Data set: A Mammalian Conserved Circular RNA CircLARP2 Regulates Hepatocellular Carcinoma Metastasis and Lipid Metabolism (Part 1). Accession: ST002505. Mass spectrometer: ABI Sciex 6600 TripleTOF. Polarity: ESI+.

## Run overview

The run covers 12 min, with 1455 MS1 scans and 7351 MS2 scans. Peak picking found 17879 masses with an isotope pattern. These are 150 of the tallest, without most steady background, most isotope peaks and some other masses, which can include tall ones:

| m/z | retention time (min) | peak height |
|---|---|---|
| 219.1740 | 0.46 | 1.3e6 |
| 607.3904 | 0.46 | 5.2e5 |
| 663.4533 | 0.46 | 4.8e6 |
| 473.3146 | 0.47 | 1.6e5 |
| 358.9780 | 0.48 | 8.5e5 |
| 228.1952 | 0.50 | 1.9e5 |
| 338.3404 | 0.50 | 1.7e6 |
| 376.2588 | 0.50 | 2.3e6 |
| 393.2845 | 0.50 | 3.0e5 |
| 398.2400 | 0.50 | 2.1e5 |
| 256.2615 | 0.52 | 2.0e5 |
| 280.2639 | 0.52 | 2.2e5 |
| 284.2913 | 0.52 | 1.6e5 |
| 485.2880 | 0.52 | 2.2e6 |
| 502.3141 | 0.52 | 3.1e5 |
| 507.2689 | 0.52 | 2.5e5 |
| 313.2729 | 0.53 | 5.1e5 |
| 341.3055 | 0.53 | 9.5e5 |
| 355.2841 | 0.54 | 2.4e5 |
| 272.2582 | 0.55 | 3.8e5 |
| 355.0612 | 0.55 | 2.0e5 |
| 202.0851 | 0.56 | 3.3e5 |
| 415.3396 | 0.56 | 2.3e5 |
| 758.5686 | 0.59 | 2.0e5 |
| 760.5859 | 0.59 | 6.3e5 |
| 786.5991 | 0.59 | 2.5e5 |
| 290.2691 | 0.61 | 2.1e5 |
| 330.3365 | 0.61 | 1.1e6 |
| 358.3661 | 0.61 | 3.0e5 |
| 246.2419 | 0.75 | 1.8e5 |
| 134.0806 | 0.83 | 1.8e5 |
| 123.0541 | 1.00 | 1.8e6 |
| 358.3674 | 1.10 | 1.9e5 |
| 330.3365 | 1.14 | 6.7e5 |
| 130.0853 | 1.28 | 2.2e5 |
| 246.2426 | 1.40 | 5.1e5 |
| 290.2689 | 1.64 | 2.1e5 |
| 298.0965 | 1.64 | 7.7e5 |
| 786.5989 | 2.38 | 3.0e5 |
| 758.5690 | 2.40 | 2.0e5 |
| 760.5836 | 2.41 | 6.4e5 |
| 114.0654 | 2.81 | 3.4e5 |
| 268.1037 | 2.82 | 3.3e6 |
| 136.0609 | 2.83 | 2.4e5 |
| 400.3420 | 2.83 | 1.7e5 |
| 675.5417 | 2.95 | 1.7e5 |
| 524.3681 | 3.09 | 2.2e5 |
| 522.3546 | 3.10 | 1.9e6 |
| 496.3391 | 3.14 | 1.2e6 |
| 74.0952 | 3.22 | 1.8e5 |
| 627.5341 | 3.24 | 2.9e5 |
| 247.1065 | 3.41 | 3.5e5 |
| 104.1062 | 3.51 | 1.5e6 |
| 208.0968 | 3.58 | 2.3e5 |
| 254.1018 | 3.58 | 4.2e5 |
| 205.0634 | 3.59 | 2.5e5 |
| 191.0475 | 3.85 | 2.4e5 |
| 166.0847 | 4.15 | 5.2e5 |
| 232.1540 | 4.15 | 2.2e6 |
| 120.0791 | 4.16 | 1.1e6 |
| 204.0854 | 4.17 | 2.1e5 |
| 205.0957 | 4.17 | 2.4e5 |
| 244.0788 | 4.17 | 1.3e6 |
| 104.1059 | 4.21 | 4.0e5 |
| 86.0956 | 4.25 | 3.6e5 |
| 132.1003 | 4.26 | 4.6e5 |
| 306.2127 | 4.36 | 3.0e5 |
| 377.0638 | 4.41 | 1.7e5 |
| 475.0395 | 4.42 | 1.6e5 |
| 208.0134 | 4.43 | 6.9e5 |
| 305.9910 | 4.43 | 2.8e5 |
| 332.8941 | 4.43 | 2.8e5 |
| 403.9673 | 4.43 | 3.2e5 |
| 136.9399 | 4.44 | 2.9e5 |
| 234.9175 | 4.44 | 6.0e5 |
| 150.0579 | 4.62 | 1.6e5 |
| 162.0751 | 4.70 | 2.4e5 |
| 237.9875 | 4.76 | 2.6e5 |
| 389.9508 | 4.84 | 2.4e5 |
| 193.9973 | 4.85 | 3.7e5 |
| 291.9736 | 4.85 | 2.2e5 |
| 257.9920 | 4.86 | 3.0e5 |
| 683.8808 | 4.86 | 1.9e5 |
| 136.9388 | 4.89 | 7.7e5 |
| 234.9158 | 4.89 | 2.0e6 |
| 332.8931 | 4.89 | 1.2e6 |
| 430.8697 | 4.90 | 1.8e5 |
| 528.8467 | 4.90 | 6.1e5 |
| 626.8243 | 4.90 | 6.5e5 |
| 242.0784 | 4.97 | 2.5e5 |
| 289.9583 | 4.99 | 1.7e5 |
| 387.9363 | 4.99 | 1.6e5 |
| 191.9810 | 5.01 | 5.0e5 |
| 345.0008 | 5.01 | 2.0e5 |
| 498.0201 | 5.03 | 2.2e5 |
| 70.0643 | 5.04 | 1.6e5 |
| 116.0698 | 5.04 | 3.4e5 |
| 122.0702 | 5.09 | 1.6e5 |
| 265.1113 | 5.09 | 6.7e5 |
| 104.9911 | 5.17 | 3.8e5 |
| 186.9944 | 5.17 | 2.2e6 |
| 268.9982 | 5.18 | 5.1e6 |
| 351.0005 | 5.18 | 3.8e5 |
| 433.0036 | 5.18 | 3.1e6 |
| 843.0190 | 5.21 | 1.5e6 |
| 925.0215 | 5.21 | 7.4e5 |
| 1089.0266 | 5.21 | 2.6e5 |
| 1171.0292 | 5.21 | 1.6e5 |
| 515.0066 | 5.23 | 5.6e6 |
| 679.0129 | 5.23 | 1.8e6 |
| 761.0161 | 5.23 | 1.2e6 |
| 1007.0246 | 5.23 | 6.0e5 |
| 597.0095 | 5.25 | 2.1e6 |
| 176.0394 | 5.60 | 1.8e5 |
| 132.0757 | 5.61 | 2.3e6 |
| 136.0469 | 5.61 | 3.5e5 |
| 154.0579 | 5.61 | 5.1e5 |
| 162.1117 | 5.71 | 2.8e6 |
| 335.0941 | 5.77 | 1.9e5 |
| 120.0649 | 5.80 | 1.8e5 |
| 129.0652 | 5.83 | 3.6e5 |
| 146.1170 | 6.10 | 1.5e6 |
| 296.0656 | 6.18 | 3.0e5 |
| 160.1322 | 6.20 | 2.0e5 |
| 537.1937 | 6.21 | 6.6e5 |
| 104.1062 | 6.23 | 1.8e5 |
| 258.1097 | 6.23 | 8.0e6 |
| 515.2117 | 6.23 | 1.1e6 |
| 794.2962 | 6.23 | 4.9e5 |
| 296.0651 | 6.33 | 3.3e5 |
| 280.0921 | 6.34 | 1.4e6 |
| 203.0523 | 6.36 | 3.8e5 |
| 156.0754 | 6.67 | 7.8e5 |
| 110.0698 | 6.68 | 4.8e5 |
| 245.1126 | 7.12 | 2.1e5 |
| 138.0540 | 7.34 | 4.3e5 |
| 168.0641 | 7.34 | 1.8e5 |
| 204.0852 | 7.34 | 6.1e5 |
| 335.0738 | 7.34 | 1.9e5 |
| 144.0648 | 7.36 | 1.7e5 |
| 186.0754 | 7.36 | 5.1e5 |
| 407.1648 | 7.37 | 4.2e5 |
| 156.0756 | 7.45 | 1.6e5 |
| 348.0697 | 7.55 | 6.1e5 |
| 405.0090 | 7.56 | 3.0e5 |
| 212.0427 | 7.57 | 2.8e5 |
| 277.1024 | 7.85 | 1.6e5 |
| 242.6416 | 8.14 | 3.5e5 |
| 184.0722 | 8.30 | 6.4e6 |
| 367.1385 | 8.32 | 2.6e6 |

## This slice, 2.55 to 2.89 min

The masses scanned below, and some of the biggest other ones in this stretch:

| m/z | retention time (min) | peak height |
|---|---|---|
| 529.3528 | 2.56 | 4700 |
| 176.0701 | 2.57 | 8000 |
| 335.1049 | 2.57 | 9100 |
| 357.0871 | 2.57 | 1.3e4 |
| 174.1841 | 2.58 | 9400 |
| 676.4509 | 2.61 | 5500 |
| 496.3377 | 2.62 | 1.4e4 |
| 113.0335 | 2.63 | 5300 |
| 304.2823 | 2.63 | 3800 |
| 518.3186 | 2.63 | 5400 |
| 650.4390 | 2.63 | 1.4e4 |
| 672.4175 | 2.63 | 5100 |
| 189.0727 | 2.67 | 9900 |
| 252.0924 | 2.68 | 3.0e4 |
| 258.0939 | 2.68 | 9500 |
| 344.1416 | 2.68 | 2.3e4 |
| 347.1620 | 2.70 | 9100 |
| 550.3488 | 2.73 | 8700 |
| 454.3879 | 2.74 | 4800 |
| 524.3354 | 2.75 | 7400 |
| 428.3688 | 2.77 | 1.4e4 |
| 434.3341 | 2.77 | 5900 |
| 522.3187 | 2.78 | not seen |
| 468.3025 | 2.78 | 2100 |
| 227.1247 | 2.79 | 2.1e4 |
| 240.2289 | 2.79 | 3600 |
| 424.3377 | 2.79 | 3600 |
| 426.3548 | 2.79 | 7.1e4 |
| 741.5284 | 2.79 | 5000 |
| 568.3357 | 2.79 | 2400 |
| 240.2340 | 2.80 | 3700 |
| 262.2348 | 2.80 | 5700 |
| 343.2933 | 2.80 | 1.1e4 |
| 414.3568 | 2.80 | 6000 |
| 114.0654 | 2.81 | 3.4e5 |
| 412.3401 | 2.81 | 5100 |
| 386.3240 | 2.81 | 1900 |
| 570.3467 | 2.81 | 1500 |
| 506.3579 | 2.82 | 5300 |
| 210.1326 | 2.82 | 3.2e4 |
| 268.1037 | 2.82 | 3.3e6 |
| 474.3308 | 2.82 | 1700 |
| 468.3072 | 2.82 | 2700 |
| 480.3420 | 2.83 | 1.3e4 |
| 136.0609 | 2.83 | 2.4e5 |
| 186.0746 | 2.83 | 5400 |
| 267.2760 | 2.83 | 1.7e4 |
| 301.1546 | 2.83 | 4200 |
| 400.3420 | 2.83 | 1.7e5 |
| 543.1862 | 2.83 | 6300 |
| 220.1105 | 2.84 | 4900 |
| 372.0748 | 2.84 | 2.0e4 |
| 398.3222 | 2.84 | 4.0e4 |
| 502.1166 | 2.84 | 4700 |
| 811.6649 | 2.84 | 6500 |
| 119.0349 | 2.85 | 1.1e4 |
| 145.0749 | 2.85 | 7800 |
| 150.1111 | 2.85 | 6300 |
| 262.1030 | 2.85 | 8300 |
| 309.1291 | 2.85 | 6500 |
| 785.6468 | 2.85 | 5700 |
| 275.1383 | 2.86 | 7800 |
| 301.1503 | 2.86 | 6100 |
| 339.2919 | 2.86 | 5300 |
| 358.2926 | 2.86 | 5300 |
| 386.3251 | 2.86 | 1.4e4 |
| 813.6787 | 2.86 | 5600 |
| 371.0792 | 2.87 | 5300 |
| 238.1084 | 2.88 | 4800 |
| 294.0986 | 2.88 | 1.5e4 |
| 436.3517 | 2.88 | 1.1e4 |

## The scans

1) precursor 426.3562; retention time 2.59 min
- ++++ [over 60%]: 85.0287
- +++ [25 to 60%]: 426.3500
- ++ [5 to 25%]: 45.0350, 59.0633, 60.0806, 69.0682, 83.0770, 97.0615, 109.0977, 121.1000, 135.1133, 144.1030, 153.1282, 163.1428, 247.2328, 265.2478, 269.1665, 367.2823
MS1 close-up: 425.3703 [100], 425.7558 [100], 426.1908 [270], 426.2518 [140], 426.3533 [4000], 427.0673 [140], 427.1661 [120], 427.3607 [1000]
acylcarnitine; CAR 18:1; C25H47NO4; [M+H]+. The chain is known only by its carbons and double bonds.
Assigned peaks:
- m/z 60.0806 C3H10N+
- m/z 69.0682 C5H9+
- m/z 85.0287 C4H5O2+
- m/z 121.1000 C9H13+
- m/z 144.1030 C7H14NO2+
- m/z 153.1282 C10H17O+
- m/z 367.2823 C22H39O4+ loss of C3H9N

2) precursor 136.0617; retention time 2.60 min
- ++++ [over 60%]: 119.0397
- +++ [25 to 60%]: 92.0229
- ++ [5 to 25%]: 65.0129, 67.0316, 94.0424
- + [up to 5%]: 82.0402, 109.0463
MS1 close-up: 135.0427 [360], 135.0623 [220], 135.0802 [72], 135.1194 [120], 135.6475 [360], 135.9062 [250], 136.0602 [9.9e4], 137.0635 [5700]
[M+H]+ of Adenine (C5H5N5); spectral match. Nc1ncnc2[nH]cnc12 Stereochemistry is not determined. (Organoheterocyclic compounds > Imidazopyrimidines).
Assigned peaks:
- m/z 65.0129 C3HN2+ loss of C2H5N3
- m/z 82.0402 C3H4N3+ loss of C2H2N2
- m/z 92.0229 C4H2N3+ loss of CH4N2

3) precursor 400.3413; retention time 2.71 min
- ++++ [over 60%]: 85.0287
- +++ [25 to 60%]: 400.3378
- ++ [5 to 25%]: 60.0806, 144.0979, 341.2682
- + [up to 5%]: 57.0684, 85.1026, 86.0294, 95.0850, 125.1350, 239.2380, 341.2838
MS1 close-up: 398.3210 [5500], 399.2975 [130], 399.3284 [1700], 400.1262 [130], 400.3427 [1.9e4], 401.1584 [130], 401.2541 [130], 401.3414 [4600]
Composition C23H46NO4+; not identified further. Likely class: Fatty Acyls.
Assigned peaks:
- m/z 60.0806 C3H10N+
- m/z 85.0287 C4H5O2+
- m/z 239.2380 C16H31O+
- m/z 341.2682 C20H37O4+ loss of C3H9N
- m/z 400.3378 C23H46NO4+ (precursor)

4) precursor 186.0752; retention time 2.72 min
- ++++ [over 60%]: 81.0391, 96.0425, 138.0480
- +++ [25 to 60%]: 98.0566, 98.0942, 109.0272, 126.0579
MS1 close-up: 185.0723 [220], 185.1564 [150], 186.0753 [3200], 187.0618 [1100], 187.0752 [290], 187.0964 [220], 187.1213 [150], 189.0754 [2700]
Best ion formula, uncertain: C8H12NO4+. This ion alone may not settle the call. Much of the strong signal is not assigned to this ion.

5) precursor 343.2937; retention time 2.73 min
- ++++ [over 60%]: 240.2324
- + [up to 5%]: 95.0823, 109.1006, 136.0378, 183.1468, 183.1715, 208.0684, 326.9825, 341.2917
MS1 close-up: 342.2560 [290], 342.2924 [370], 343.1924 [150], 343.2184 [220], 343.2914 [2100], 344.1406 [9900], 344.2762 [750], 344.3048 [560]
Composition C19H39N2O3+; not identified further. Likely class: Carboxylic acids and derivatives.
Assigned peaks:
- m/z 109.1006 C8H13+
- m/z 240.2324 C15H30NO+

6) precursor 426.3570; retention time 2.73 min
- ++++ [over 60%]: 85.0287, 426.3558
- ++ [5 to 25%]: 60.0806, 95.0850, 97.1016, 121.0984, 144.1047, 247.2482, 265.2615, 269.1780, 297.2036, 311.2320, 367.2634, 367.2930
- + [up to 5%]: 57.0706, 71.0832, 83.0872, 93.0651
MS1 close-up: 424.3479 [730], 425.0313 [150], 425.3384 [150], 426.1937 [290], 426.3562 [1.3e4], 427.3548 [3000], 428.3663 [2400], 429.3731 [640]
Composition C25H48NO4+; not identified further. Likely class: Fatty Acyls.
Assigned peaks:
- m/z 60.0806 C3H10N+
- m/z 85.0287 C4H5O2+
- m/z 95.0850 C7H11+
- m/z 97.1016 C7H13+
- m/z 297.2036 C17H29O4+
- m/z 426.3558 C25H48NO4+ (precursor)

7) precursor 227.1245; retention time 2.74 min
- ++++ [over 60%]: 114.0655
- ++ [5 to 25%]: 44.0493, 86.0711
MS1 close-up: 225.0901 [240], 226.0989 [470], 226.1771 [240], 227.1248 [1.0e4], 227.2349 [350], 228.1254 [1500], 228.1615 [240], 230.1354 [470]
Composition C8H15N6O2+; not identified further.
Assigned peaks:
- m/z 44.0493 C2H6N+
- m/z 86.0711 C3H8N3+
- m/z 114.0655 C4H8N3O+

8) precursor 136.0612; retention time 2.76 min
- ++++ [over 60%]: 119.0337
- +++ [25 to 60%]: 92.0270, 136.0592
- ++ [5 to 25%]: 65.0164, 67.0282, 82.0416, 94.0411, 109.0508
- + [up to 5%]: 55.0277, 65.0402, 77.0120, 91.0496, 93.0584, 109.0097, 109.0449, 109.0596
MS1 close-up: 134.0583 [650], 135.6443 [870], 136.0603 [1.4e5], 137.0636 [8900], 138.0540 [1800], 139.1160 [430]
Composition C5H6N5+; not identified further. Likely class: Imidazopyrimidines.
Assigned peaks:
- m/z 67.0282 C3H3N2+ loss of C2H3N3
- m/z 94.0411 C4H4N3+ loss of CH2N2
- m/z 109.0508 C4H5N4+ loss of HCN
- m/z 119.0337 C5H3N4+ loss of NH3

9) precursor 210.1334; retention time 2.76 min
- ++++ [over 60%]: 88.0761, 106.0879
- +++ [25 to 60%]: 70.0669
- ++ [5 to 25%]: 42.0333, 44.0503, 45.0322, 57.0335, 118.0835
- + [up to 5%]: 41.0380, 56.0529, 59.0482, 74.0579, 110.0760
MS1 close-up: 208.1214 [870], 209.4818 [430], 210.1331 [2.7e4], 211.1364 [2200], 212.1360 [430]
Best ion formula, uncertain: C8H20NO5+. This scan alone may not settle the call. Much of the strong signal is not assigned to this ion.

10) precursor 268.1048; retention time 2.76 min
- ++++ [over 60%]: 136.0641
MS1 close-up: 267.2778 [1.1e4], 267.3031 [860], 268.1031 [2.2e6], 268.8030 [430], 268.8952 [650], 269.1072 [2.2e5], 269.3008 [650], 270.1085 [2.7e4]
Composition C10H14N5O4+; not identified further. This scan alone may not settle the call.
Chance of each structure for C10H13N5O4 [M+H]+:
- 2-(hydroxymethyl)-5-(2-imino-1H-purin-9-yl)oxolane-3,4-diol, N=c1nc2c(c[nH]1)ncn2C1OC(CO)C(O)C1O: 0.08
- Adenosine, Nc1ncnc2c1ncn2C1OC(CO)C(O)C1O: 0.05
- other: 0.87

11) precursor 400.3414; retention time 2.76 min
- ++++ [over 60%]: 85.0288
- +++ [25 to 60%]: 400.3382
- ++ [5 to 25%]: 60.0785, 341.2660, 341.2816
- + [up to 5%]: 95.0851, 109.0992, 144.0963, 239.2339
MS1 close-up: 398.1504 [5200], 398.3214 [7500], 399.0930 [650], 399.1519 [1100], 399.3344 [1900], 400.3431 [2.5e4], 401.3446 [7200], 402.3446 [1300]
Composition C23H46NO4+; not identified further. Likely class: Fatty Acyls. This scan alone may not settle the call.
Assigned peaks:
- m/z 85.0288 C4H5O2+
- m/z 341.2660 C20H37O4+ loss of C3H9N
- m/z 400.3382 C23H46NO4+ (precursor)

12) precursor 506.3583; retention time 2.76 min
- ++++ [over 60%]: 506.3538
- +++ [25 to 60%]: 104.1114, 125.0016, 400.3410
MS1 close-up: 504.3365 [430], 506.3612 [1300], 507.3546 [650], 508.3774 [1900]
Best ion formula, uncertain: C26H53NO6P+.

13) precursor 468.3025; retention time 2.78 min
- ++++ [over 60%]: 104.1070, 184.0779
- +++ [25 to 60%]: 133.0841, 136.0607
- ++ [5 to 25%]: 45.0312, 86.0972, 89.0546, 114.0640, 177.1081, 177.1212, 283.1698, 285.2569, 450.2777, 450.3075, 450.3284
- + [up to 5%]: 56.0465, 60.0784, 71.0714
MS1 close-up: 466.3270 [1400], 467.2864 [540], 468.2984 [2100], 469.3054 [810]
Fragments with one fitting formula: 104.1070 C5H14NO+, 86.0972 C5H12N+. Often a marker: 104.1070 (choline); isomers are possible.

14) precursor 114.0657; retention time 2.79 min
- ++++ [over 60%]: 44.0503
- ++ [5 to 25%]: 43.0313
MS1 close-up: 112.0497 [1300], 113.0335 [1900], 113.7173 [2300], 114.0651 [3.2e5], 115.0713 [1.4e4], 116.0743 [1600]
Composition C4H8N3O+; not identified further. Possibly formed in the source.
Assigned peaks:
- m/z 44.0503 C2H6N+ loss of C2H2N2O

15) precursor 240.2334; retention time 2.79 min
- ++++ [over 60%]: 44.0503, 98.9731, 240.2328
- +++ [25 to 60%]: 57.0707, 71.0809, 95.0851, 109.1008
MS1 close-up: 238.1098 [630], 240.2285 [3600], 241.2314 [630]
Composition C15H30NO+; not identified further. Possibly formed in the source.
Assigned peaks:
- m/z 44.0503 C2H6N+
- m/z 57.0707 C4H9+
- m/z 95.0851 C7H11+
- m/z 109.1008 C8H13+
- m/z 240.2328 C15H30NO+ (precursor)

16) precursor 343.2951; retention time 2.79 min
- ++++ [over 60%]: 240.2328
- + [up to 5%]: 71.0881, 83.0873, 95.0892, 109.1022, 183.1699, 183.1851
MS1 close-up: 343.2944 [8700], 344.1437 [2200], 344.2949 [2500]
Putatively Lauramidopropyl betaine (C19H38N2O3, [M+H]+): CCCCCCCCCCCC(=O)NCCC[N+](C)(C)CC(=O)[O-] Chain, branch and double-bond positions are not determined. Class: Organic acids and derivatives > Carboxylic acids and derivatives.
Assigned peaks:
- m/z 109.1022 C8H13+
- m/z 240.2328 C15H30NO+

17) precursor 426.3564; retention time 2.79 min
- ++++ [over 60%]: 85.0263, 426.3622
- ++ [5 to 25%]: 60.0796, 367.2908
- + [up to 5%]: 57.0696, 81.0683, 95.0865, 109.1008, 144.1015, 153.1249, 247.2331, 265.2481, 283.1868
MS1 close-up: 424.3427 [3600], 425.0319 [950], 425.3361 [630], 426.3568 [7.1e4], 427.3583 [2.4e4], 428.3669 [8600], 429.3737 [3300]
Lipid CAR 18:1 (C25H47NO4, [M+H]+), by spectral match. The chain is known only by its carbons and double bonds.
Assigned peaks:
- m/z 57.0696 C4H9+
- m/z 60.0796 C3H10N+
- m/z 81.0683 C6H9+
- m/z 95.0865 C7H11+
- m/z 144.1015 C7H14NO2+

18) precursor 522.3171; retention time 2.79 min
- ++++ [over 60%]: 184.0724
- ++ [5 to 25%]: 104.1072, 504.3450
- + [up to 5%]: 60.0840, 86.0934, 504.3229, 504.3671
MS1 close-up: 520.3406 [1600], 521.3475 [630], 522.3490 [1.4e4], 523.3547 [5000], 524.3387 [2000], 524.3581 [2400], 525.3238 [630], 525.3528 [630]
Fragments with one fitting formula: 104.1072 C5H14NO+. Often a marker: 104.1072 (choline); isomers are possible. Formula candidates: C25H49NO8P+ 0.15.

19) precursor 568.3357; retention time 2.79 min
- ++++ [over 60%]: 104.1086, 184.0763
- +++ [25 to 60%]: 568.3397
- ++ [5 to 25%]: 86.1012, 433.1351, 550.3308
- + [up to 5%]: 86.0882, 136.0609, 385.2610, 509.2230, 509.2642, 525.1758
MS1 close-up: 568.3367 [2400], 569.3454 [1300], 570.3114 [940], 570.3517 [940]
Tentatively the lipid LPC 22:6 (C30H50NO7P, [M+H]+).
Assigned peaks:
- m/z 184.0763 C12H10NO+
- m/z 550.3308 C30H49NO6P+ loss of H2O
- m/z 568.3397 C30H51NO7P+ (precursor)

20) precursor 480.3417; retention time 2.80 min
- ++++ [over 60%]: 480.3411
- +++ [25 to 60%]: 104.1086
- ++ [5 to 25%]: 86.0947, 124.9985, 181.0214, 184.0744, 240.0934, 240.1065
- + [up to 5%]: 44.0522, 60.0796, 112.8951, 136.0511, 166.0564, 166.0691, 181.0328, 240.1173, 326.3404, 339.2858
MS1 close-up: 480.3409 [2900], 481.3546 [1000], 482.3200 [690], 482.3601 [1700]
Composition C24H51NO6P+; not identified further.

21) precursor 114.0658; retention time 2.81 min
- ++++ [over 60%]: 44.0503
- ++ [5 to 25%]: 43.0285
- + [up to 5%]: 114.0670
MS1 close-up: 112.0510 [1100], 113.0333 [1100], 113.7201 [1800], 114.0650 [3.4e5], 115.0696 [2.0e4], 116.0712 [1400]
Composition C4H8N3O+; not identified further. Possibly formed in the source.
Assigned peaks:
- m/z 44.0503 C2H6N+ loss of C2H2N2O
- m/z 114.0670 C4H8N3O+ (precursor)

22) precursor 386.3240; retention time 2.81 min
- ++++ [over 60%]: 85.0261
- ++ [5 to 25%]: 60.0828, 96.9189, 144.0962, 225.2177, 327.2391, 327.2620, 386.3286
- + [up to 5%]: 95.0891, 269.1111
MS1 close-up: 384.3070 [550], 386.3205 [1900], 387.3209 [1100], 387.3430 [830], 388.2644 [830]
Best ion formula, uncertain: C22H44NO4+. This scan alone may not settle the call. Much of the strong signal is not assigned to this ion.

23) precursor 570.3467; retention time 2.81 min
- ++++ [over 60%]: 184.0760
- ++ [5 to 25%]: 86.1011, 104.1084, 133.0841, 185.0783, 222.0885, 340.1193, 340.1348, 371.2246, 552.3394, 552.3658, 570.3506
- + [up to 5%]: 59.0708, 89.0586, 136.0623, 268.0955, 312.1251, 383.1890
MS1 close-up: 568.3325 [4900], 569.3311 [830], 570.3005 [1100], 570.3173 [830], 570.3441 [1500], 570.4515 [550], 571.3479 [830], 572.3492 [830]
Tentatively the lipid LPC 22:6 (C30H50NO7P, [M+H]+). The selected precursor is its M+2 isotope peak. The spectrum may be mixed.

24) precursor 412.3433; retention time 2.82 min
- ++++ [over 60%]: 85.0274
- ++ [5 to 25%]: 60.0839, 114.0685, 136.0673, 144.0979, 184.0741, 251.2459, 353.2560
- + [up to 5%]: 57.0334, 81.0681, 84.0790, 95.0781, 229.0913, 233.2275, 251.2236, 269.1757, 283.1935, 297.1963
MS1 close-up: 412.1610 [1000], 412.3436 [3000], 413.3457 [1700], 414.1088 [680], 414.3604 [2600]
Composition C24H46NO4+; not identified further.
Assigned peaks:
- m/z 85.0274 C4H5O2+

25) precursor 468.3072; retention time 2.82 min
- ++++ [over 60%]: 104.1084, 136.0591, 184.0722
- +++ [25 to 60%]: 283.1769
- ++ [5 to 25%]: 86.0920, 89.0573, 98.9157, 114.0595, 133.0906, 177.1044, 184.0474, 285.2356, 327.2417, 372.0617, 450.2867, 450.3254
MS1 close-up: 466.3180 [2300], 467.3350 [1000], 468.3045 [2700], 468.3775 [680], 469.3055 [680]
Composition C22H47NO7P+; not identified further. Likely class: Glycerophospholipids.
Assigned peaks:
- m/z 136.0591 C4H10NO4+
- m/z 184.0722 C5H15NO4P+

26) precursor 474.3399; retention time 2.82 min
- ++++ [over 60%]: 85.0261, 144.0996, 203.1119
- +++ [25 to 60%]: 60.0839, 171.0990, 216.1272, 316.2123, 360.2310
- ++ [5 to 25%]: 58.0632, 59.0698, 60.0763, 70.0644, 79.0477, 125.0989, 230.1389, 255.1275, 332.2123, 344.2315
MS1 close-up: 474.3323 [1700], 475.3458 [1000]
Fragments with one fitting formula: 70.0644 C4H8N+.

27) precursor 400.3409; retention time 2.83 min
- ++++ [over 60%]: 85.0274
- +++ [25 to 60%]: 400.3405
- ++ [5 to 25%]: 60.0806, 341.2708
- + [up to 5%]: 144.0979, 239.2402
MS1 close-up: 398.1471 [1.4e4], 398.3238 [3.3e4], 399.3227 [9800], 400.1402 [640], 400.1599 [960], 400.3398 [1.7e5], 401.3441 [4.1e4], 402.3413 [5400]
Composition C23H46NO4+; not identified further.
Assigned peaks:
- m/z 60.0806 C3H10N+
- m/z 85.0274 C4H5O2+
- m/z 341.2708 C20H37O4+ loss of C3H9N
- m/z 400.3405 C23H46NO4+ (precursor)

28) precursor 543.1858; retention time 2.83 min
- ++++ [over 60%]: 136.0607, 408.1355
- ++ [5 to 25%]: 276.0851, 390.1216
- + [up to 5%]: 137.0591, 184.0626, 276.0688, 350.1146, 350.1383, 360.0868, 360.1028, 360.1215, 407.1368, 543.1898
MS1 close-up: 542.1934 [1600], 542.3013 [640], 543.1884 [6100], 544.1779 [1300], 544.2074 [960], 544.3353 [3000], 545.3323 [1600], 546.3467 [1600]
Formula candidates: C29H27N4O7+ 0.11.

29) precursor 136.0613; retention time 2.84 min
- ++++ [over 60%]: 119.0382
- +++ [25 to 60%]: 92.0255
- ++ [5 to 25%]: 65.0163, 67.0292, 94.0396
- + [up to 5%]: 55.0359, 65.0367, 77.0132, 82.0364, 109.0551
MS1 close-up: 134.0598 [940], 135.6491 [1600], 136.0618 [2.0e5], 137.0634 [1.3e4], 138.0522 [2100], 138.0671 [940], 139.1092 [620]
Best ion formula, uncertain: C4H10NO4+. Possibly formed in the source.

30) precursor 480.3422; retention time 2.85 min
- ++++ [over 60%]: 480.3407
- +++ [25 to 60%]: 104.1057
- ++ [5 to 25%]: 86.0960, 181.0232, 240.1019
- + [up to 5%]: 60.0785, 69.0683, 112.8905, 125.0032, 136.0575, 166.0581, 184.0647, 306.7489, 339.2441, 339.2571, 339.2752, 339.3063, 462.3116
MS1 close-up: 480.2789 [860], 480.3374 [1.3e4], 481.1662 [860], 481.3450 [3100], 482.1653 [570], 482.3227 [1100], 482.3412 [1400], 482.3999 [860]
C24H51NO6P+; most likely C24H50NO6P as [M+H]+. No structure assigned. Likely class: Glycerophospholipids.
Assigned peaks:
- m/z 69.0683 C5H9+
- m/z 86.0960 C5H12N+
- m/z 104.1057 C5H14NO+
- m/z 480.3407 C24H51NO6P+ (precursor)

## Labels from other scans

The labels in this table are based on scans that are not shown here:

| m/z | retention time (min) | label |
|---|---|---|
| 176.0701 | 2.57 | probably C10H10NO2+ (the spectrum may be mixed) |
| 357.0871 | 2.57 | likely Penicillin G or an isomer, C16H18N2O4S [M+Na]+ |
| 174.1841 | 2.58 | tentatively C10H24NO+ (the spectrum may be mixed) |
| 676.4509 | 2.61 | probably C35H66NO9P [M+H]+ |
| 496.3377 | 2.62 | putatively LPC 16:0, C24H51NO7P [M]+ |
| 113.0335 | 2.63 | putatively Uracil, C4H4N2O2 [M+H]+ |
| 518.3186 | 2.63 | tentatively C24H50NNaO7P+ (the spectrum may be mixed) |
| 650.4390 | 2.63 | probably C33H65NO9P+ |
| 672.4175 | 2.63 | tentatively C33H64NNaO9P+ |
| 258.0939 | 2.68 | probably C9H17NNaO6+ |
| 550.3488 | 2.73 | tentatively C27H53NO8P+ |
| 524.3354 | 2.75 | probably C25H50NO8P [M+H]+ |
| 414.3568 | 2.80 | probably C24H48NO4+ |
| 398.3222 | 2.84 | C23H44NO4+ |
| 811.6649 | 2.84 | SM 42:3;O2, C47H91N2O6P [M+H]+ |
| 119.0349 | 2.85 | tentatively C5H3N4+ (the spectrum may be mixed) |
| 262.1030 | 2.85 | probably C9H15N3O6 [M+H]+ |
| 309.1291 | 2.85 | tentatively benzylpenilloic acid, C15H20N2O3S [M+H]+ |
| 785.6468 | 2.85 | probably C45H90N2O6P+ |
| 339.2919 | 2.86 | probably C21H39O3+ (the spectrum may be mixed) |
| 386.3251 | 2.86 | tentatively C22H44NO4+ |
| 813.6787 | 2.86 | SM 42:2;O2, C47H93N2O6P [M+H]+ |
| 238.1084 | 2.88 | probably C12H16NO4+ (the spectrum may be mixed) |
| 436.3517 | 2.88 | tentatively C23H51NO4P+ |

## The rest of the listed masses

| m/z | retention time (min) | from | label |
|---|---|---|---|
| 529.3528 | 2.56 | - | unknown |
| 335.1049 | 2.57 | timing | probably [M+H]+ of the molecule that gives 357.0871 (likely Penicillin G or an isomer) |
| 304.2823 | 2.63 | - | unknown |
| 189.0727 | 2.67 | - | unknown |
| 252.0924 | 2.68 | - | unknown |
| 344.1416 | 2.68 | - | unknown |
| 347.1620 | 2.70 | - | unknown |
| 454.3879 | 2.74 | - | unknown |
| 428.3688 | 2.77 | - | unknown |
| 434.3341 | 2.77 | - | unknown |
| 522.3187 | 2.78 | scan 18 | unknown |
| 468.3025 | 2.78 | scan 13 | unknown |
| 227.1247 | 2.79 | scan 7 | C8H15N6O2+ |
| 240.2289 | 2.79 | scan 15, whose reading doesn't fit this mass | unknown |
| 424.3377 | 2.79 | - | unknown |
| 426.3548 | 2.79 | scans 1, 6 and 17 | CAR 18:1, C25H47NO4 [M+H]+ |
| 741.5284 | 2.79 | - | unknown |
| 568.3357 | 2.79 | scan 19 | tentatively LPC 22:6, C30H50NO7P [M+H]+ |
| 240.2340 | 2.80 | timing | probably an in-source fragment of the molecule that gives 343.2933 (putatively Lauramidopropyl betaine or an isomer), usually a lab contaminant |
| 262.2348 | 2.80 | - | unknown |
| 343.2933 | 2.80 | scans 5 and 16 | putatively Lauramidopropyl betaine or an isomer, C19H38N2O3 [M+H]+, usually a lab contaminant |
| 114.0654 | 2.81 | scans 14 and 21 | C4H8N3O+ |
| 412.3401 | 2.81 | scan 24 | C24H46NO4+ |
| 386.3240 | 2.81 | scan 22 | tentatively C22H44NO4+ (the spectrum may be mixed) |
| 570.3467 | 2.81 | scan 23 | perhaps an isotope peak of C30H51NO7P+ |
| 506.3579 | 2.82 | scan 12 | tentatively C26H53NO6P+ |
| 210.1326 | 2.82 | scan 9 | tentatively C8H20NO5+ (the spectrum may be mixed) |
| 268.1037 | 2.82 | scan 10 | probably C10H14N5O4+ |
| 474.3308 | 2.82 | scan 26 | unknown |
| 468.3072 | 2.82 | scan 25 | C22H47NO7P+ |
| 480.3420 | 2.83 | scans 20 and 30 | probably C24H50NO6P [M+H]+ |
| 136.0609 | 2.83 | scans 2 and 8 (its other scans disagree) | putatively Adenine, C5H5N5 [M+H]+ |
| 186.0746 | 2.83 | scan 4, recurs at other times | tentatively C8H12NO4+ (the spectrum may be mixed) (perhaps background, or a peak's tail) |
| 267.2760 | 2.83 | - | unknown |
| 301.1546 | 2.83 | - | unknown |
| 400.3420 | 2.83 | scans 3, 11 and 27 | C23H46NO4+ |
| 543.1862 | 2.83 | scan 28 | unknown |
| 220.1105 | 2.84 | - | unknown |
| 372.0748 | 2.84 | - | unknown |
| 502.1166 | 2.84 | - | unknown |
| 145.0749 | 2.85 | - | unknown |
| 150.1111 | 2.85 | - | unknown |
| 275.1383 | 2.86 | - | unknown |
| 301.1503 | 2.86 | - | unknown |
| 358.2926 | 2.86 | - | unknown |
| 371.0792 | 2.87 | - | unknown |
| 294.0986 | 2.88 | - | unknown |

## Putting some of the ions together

- At 2.57 min, 2 masses probably come from one molecule, likely Penicillin G or an isomer (C16H18N2O4S): 357.0871 [M+Na]+ and 335.1049 [M+H]+.
- At 2.80 min, 2 masses probably come from one molecule, putatively Lauramidopropyl betaine or an isomer (C19H38N2O3), usually a lab contaminant: 343.2933 [M+H]+ and 240.2340 fragment.